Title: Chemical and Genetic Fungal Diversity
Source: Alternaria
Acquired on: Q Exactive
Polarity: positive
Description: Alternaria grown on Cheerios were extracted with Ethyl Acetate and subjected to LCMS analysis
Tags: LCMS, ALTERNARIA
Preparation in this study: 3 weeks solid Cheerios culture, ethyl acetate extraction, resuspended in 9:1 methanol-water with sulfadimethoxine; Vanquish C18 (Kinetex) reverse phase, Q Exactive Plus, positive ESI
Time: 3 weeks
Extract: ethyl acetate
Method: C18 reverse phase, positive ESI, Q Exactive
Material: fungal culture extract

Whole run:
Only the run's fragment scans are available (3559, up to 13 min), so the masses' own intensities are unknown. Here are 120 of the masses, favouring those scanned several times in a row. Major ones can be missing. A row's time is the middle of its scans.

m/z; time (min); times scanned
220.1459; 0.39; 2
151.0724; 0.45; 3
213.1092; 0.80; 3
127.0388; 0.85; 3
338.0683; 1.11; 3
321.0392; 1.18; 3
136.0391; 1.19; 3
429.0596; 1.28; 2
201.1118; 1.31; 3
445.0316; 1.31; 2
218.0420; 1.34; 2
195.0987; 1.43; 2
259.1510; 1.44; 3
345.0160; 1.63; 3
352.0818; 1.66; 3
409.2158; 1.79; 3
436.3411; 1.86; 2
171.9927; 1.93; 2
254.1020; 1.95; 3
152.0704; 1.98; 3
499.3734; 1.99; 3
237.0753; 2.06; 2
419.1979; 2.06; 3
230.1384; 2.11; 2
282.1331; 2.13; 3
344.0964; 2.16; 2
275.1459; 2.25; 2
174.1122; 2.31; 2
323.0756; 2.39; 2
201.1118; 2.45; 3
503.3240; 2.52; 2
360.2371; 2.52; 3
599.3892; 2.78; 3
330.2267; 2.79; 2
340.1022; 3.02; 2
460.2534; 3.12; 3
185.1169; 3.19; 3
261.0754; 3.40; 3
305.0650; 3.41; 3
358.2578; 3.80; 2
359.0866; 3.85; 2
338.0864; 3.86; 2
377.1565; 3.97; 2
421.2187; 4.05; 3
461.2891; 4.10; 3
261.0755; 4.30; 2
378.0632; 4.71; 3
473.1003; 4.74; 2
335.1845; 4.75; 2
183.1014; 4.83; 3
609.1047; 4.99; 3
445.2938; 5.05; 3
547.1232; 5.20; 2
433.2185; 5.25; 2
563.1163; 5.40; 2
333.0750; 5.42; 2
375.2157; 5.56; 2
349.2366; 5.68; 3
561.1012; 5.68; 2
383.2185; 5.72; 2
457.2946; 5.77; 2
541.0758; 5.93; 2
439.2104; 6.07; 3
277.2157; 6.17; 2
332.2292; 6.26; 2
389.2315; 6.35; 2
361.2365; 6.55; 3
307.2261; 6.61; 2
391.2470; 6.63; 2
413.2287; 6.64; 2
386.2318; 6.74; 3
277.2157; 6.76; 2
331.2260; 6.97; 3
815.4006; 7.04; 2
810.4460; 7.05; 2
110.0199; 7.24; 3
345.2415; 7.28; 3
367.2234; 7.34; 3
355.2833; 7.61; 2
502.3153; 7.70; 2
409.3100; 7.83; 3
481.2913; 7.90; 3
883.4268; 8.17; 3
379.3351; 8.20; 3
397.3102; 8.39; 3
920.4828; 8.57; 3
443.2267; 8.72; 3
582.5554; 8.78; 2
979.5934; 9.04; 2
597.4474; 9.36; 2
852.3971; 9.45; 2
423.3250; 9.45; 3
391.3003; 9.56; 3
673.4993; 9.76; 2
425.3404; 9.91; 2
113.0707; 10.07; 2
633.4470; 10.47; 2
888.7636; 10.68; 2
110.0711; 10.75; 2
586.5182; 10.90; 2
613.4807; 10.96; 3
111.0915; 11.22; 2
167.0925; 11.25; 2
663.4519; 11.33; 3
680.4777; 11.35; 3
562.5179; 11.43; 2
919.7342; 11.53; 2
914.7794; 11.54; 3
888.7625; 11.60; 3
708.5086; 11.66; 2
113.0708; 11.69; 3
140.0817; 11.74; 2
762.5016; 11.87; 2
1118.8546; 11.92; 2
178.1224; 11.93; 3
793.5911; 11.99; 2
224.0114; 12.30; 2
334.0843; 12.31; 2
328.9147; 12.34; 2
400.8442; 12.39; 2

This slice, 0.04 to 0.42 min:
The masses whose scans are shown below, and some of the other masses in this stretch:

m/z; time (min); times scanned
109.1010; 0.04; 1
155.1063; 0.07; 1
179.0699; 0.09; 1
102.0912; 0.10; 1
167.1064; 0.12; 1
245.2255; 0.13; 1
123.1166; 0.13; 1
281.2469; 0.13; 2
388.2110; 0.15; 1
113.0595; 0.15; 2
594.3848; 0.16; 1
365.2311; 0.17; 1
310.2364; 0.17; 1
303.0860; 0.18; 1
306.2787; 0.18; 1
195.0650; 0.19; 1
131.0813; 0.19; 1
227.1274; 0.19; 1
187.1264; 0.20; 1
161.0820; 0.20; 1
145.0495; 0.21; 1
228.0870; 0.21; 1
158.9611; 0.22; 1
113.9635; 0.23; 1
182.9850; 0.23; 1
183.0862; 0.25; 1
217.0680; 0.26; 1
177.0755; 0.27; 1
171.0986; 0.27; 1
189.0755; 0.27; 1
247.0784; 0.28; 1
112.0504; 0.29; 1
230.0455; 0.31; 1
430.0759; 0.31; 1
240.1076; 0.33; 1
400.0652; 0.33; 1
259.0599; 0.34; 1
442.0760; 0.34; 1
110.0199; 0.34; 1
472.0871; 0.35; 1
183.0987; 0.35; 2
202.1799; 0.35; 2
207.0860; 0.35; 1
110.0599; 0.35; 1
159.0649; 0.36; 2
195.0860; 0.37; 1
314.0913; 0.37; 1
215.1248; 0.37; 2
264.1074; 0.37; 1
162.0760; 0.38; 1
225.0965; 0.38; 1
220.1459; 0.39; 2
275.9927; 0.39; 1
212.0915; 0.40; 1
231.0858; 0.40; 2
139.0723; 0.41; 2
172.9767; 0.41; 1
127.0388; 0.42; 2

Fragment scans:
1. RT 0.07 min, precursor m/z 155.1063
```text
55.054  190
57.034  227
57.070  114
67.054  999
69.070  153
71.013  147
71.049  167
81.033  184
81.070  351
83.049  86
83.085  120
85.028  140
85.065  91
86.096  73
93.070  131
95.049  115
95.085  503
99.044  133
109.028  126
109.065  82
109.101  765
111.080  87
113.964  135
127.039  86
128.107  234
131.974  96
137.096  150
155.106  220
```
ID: C9H15O2+; most likely C9H14O2 as [M+H]+. No structure assigned. (p = 0.83).
Assigned peaks:
- 155.106 = C9H15O2+ precursor
- 137.096 = C9H13O+
- 111.080 = C7H11O+
- 109.101 = C8H13+
- 109.065 = C7H9O+
- 99.044 = C5H7O2+
- 95.085 = C7H11+
- 95.049 = C6H7O+
- 93.070 = C7H9+
- 85.065 = C5H9O+
- 85.028 = C4H5O2+
- 83.085 = C6H11+
- 83.049 = C5H7O+
- 81.070 = C6H9+
- 81.033 = C5H5O+
- 71.049 = C4H7O+
- 71.013 = C3H3O2+
- 69.070 = C5H9+
- 67.054 = C5H7+
- 57.070 = C4H9+
- 57.034 = C3H5O+
- 55.054 = C4H7+

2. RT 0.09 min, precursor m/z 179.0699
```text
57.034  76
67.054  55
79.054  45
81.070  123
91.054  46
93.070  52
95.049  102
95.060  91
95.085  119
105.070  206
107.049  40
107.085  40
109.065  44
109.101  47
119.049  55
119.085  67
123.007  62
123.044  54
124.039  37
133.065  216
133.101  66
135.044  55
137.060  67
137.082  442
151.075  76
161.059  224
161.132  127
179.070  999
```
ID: C10H11O3+; most likely C10H10O3 as [M+H]+. No structure assigned. (p = 0.85).
Assigned peaks:
- 179.070 = C10H11O3+ precursor
- 161.059 = C10H9O2+
- 151.075 = C9H11O2+
- 137.060 = C8H9O2+
- 135.044 = C8H7O2+
- 133.065 = C9H9O+
- 123.044 = C7H7O2+
- 119.049 = C8H7O+
- 109.065 = C7H9O+
- 107.085 = C8H11+
- 107.049 = C7H7O+
- 105.070 = C8H9+
- 95.085 = C7H11+
- 95.049 = C6H7O+
- 93.070 = C7H9+
- 91.054 = C7H7+
- 81.070 = C6H9+
- 79.054 = C6H7+
- 67.054 = C5H7+
- 57.034 = C3H5O+

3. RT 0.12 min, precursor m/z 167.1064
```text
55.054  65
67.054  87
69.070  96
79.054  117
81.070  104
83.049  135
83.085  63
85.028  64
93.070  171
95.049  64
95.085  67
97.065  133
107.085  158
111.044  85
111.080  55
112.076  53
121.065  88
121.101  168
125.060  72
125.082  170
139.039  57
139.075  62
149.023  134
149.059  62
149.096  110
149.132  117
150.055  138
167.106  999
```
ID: Mass differences fit H2O to 149.096, CH2O2 to 121.101, C2H6O to 121.065, C2H4O2 to 107.085. By mass alone: 149.096 C10H13O+, 139.075 C8H11O2+, 125.060 C7H9O2+, 121.101 C9H13+, 121.065 C8H9O+, 112.076 C6H10NO+, 111.080 C7H11O+, 111.044 C6H7O2+, 107.085 C8H11+, 97.065 C6H9O+, 95.085 C7H11+, 95.049 C6H7O+, 93.070 C7H9+, 85.028 C4H5O2+, 83.085 C6H11+, 83.049 C5H7O+, 81.070 C6H9+, 79.054 C6H7+, 69.070 C5H9+, 67.054 C5H7+, 55.054 C4H7+.

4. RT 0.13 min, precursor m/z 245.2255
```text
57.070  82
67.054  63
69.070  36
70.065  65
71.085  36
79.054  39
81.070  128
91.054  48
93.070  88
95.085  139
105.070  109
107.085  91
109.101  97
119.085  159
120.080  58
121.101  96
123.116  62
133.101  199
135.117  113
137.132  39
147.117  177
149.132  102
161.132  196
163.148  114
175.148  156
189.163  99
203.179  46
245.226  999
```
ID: Mass differences fit C3H6 to 203.179, C4H8 to 189.163. By mass alone: 163.148 C12H19+, 161.132 C12H17+, 149.132 C11H17+, 147.117 C11H15+, 137.132 C10H17+, 135.117 C10H15+, 133.101 C10H13+, 123.116 C9H15+, 121.101 C9H13+, 119.085 C9H11+, 109.101 C8H13+, 107.085 C8H11+, 105.070 C8H9+, 95.085 C7H11+, 93.070 C7H9+, 91.054 C7H7+, 81.070 C6H9+, 79.054 C6H7+, 71.085 C5H11+, 69.070 C5H9+, 67.054 C5H7+, 57.070 C4H9+. Possible markers: 91.054 (benzyl or tropylium).

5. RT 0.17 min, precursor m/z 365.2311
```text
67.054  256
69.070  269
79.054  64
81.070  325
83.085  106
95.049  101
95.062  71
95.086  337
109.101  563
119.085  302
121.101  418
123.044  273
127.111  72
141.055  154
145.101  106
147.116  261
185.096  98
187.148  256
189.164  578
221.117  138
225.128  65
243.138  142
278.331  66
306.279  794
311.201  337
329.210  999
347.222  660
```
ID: C21H33O5+; most likely C21H32O5 as [M+H]+. No structure assigned. (p = 0.89).
Assigned peaks:
- 329.210 = C21H29O3+
- 311.201 = C21H27O2+
- 221.117 = C13H17O3+
- 189.164 = C14H21+
- 187.148 = C14H19+
- 185.096 = C13H13O+
- 147.116 = C11H15+
- 145.101 = C11H13+
- 141.055 = C7H9O3+
- 127.111 = C8H15O+
- 123.044 = C7H7O2+
- 121.101 = C9H13+
- 119.085 = C9H11+
- 109.101 = C8H13+
- 95.086 = C7H11+
- 95.049 = C6H7O+
- 83.085 = C6H11+
- 81.070 = C6H9+
- 79.054 = C6H7+
- 69.070 = C5H9+
- 67.054 = C5H7+

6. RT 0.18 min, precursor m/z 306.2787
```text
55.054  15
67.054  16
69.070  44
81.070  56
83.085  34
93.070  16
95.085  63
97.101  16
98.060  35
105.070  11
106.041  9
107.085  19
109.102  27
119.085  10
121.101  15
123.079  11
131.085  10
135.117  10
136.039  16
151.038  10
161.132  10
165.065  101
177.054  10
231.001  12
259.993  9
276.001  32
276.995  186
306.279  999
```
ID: Best ion formula, uncertain: C20H36NO+.

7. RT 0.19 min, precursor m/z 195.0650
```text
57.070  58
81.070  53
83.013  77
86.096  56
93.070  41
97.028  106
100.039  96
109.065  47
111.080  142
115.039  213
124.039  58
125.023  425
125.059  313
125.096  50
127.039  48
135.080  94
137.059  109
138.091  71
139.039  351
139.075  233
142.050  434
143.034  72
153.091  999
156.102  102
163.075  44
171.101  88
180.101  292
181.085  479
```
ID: C10H11O4+; most likely C10H10O4 as [M+H]+. No structure assigned. Much of the strong signal is not assigned to this ion.

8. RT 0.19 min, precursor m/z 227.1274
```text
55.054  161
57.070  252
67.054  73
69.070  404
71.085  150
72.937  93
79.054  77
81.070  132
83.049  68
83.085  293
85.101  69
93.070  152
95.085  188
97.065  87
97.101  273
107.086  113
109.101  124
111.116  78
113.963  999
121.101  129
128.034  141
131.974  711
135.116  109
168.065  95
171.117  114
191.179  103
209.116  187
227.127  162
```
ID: C12H19O4+; most likely C12H18O4 as [M+H]+. No structure assigned. (p = 0.76).
Assigned peaks:
- 227.127 = C12H19O4+ precursor
- 209.116 = C12H17O3+
- 135.116 = C10H15+
- 121.101 = C9H13+
- 111.116 = C8H15+
- 109.101 = C8H13+
- 107.086 = C8H11+
- 97.101 = C7H13+
- 97.065 = C6H9O+
- 95.085 = C7H11+
- 93.070 = C7H9+
- 85.101 = C6H13+
- 83.085 = C6H11+
- 83.049 = C5H7O+
- 81.070 = C6H9+
- 79.054 = C6H7+
- 71.085 = C5H11+
- 69.070 = C5H9+
- 67.054 = C5H7+
- 57.070 = C4H9+
- 55.054 = C4H7+

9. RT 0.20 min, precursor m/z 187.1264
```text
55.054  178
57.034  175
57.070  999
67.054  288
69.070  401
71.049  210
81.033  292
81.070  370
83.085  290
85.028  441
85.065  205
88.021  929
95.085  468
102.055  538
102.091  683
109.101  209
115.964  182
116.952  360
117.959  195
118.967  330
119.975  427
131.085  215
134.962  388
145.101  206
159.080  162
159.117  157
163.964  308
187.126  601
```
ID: Likely inorganic or metal-containing ion. This scan alone may not settle the call. (p = 0.78)

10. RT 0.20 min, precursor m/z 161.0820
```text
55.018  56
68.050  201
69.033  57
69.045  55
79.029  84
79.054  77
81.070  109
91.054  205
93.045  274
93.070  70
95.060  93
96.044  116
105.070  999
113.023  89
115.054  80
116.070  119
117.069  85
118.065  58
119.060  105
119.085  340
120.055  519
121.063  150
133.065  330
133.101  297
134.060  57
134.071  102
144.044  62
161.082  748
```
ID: Best ion formula, uncertain: C8H9N4+.

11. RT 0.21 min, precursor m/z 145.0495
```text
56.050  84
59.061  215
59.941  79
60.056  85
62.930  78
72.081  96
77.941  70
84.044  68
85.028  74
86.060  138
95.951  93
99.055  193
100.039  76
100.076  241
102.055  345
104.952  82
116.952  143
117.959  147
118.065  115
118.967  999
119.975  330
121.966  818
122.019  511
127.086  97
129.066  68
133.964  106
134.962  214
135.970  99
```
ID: Ion formula C6H9O4+; adduct and structure open. This scan alone may not settle the call. Much of the strong signal is not assigned to this ion.

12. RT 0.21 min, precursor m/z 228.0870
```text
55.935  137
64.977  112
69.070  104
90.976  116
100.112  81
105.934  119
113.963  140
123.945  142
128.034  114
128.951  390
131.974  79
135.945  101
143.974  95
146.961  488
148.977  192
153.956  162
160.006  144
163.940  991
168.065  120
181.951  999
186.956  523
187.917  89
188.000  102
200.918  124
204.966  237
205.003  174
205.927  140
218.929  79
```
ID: Mass differences fit C2H4O2 to 168.065. By mass alone: 168.065 C8H10NO3+, 128.034 C5H6NO3+, 69.070 C5H9+.

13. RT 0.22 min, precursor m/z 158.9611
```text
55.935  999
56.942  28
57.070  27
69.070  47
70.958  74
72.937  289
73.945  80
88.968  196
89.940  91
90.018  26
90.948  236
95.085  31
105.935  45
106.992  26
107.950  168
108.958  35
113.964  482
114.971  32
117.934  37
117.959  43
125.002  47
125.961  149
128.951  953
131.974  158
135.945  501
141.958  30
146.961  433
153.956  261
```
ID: Likely inorganic or metal-containing ion. (p = 0.80)

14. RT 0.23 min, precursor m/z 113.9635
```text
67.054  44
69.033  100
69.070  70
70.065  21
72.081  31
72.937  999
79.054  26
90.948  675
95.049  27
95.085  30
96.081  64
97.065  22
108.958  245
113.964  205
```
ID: Reads as iron adduct ion (FeC2H4NO+). (p = 0.97)

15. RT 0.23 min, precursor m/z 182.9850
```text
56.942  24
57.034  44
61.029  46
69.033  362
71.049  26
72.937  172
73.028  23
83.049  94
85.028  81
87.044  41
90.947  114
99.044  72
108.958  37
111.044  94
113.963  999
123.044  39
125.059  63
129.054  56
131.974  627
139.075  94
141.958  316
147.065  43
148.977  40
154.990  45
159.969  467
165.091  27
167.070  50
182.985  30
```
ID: Likely inorganic or metal-containing ion. (p = 0.80)

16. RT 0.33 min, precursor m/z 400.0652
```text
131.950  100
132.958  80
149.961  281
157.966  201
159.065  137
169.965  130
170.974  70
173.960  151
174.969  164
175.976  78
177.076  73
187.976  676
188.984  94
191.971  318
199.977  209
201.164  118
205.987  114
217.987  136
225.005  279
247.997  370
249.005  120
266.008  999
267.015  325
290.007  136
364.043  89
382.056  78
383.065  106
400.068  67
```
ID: Formula candidates: C11H18N3O11S+, score 0.10. By mass alone: 159.065 C7H11O4+.

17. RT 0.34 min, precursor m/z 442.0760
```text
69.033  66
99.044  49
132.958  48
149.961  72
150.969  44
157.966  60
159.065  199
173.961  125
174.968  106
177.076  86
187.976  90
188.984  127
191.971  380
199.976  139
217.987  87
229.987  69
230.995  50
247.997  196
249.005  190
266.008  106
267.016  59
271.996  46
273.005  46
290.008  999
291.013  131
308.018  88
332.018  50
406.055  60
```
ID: By mass alone: 159.065 C7H11O4+, 69.033 C4H5O+.

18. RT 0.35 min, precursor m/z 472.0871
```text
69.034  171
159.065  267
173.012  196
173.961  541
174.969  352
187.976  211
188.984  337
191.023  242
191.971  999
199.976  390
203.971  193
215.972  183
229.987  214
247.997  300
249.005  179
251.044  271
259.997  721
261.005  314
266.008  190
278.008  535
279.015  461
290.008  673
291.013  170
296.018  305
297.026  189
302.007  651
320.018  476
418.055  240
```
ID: Reads as iron adduct ion (FeC16H24N4O9+). (p = 0.51)

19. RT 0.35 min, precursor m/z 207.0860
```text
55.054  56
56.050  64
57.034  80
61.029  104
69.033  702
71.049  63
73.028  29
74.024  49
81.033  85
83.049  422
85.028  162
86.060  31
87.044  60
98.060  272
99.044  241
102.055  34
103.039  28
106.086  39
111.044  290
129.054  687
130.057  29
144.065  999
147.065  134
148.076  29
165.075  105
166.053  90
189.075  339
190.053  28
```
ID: Ion formula C8H15O6+; adduct and structure open. (p = 1.00).
Assigned peaks:
- 189.075 = C8H13O5+
- 165.075 = C6H13O5+
- 147.065 = C6H11O4+
- 129.054 = C6H9O3+
- 111.044 = C6H7O2+
- 99.044 = C5H7O2+
- 87.044 = C4H7O2+
- 85.028 = C4H5O2+
- 83.049 = C5H7O+
- 81.033 = C5H5O+
- 71.049 = C4H7O+
- 69.033 = C4H5O+
- 61.029 = C2H5O2+
- 57.034 = C3H5O+
- 55.054 = C4H7+
Ranked candidates for C8H14O6 [M+H]+:
- CC(=O)OC1COC(CO)C(O)C1O (33%)
- CC(=O)OC1C(CO)OCC(O)C1O (9%)
- [(4R)-3,5-dihydroxy-2-(hydroxymethyl)oxan-4-yl] acetate, CC(=O)OC1C(O)COC(CO)C1O (8%)
- something else (50%)

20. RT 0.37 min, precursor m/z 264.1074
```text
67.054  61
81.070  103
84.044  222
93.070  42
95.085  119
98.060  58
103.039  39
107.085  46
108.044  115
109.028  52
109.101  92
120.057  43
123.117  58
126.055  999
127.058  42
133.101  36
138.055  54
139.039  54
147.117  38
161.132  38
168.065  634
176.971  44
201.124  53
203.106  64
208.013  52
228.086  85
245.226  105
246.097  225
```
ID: C10H18NO7+; most likely C10H17NO7 as [M+H]+. No structure assigned. (p = 0.93). Likely class: Organooxygen compounds.
Assigned peaks:
- 246.097 = C10H16NO6+
- 228.086 = C10H14NO5+
- 168.065 = C8H10NO3+
- 139.039 = C7H7O3+
- 138.055 = C7H8NO2+
- 126.055 = C6H8NO2+
- 123.117 = C9H15+
- 109.101 = C8H13+
- 109.028 = C6H5O2+
- 108.044 = C6H6NO+
- 107.085 = C8H11+
- 98.060 = C5H8NO+
- 95.085 = C7H11+
- 93.070 = C7H9+
- 84.044 = C4H6NO+
- 81.070 = C6H9+
- 67.054 = C5H7+
Ranked candidates for C10H17NO7 [M+H]+:
- CC(=O)NC1C(O)OC(COC(C)=O)C(O)C1O (28%)
- CC(=O)N(C(C)=O)C1C(O)OC(CO)C(O)C1O (9%)
- something else (63%)

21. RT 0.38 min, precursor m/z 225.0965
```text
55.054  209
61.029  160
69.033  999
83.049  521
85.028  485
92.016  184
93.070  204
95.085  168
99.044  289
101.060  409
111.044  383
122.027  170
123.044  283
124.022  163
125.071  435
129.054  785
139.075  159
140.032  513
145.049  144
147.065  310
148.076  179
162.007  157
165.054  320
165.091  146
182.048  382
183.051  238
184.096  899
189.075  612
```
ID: C8H17O7+; most likely C8H16O7 as [M+H]+. No structure assigned. (p = 0.96).
Assigned peaks:
- 189.075 = C8H13O5+
- 147.065 = C6H11O4+
- 145.049 = C6H9O4+
- 129.054 = C6H9O3+
- 123.044 = C7H7O2+
- 111.044 = C6H7O2+
- 101.060 = C5H9O2+
- 99.044 = C5H7O2+
- 95.085 = C7H11+
- 93.070 = C7H9+
- 85.028 = C4H5O2+
- 83.049 = C5H7O+
- 69.033 = C4H5O+
- 61.029 = C2H5O2+
- 55.054 = C4H7+

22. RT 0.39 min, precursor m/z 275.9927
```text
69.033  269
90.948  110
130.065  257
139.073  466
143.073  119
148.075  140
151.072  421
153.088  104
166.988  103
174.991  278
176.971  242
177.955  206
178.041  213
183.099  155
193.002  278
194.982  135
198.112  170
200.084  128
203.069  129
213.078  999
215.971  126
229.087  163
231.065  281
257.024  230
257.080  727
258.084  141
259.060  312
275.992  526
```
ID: Mass differences fit C2H4O2 to 215.971. By mass alone: 69.033 C4H5O+.

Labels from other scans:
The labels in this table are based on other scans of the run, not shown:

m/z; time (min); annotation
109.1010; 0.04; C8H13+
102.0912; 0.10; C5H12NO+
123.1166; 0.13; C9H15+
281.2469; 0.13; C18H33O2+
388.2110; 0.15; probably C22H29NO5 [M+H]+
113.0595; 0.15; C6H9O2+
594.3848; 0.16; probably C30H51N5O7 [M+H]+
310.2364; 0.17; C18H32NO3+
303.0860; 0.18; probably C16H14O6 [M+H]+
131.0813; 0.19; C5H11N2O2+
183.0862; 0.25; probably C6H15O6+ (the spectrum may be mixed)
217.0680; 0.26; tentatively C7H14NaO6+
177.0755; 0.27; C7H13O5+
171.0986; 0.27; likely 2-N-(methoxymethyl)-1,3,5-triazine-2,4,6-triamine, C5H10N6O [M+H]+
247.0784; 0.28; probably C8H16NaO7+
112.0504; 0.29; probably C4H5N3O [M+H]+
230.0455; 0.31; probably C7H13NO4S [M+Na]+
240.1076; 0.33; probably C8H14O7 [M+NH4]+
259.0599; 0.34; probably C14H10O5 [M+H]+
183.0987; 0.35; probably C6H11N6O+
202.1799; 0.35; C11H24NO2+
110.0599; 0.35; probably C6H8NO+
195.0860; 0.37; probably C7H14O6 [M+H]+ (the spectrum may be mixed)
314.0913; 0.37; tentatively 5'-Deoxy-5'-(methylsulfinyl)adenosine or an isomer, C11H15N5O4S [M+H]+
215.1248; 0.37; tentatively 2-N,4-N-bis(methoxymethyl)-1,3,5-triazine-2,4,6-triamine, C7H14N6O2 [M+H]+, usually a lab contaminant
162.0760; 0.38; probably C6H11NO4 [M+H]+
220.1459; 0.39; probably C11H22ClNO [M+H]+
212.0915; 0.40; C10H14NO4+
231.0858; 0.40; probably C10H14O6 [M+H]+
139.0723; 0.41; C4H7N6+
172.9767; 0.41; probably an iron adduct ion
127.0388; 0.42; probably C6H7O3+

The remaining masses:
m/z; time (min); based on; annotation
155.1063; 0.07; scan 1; probably C9H14O2 [M+H]+
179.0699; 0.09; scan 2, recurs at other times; probably C10H10O3 [M+H]+ (perhaps background, or a peak's tail)
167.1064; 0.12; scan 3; unassigned
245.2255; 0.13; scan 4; unassigned
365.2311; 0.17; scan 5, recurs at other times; probably C21H32O5 [M+H]+ (perhaps background, or a peak's tail)
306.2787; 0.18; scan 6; tentatively C20H36NO+
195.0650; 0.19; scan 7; probably C10H10O4 [M+H]+ (the spectrum may be mixed)
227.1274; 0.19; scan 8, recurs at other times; probably C12H18O4 [M+H]+ (perhaps background, or a peak's tail)
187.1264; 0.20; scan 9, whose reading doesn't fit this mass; unassigned
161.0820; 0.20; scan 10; tentatively C8H9N4+
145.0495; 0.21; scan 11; probably C6H9O4+ (the spectrum may be mixed)
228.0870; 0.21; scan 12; unassigned
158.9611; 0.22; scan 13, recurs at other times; probably an inorganic or metal-containing ion (perhaps background, or a peak's tail)
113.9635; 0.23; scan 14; probably an iron adduct ion
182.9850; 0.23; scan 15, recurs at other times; probably an inorganic or metal-containing ion (perhaps background, or a peak's tail)
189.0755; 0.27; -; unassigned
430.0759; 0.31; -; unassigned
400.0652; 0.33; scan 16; unassigned
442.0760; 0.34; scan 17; unassigned
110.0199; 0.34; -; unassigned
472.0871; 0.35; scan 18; probably an iron adduct ion
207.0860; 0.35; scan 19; C8H15O6+
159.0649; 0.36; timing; probably [M+H-2H2O]+ of the molecule that gives 195.0860 (C7H14O6)
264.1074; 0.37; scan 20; probably C10H17NO7 [M+H]+
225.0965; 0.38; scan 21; probably C8H16O7 [M+H]+
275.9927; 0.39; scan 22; unassigned

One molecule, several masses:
- At 0.37 min, 2 masses probably come from one molecule, C7H14O6: 195.0860 [M+H]+ and 159.0649 [M+H-2H2O]+.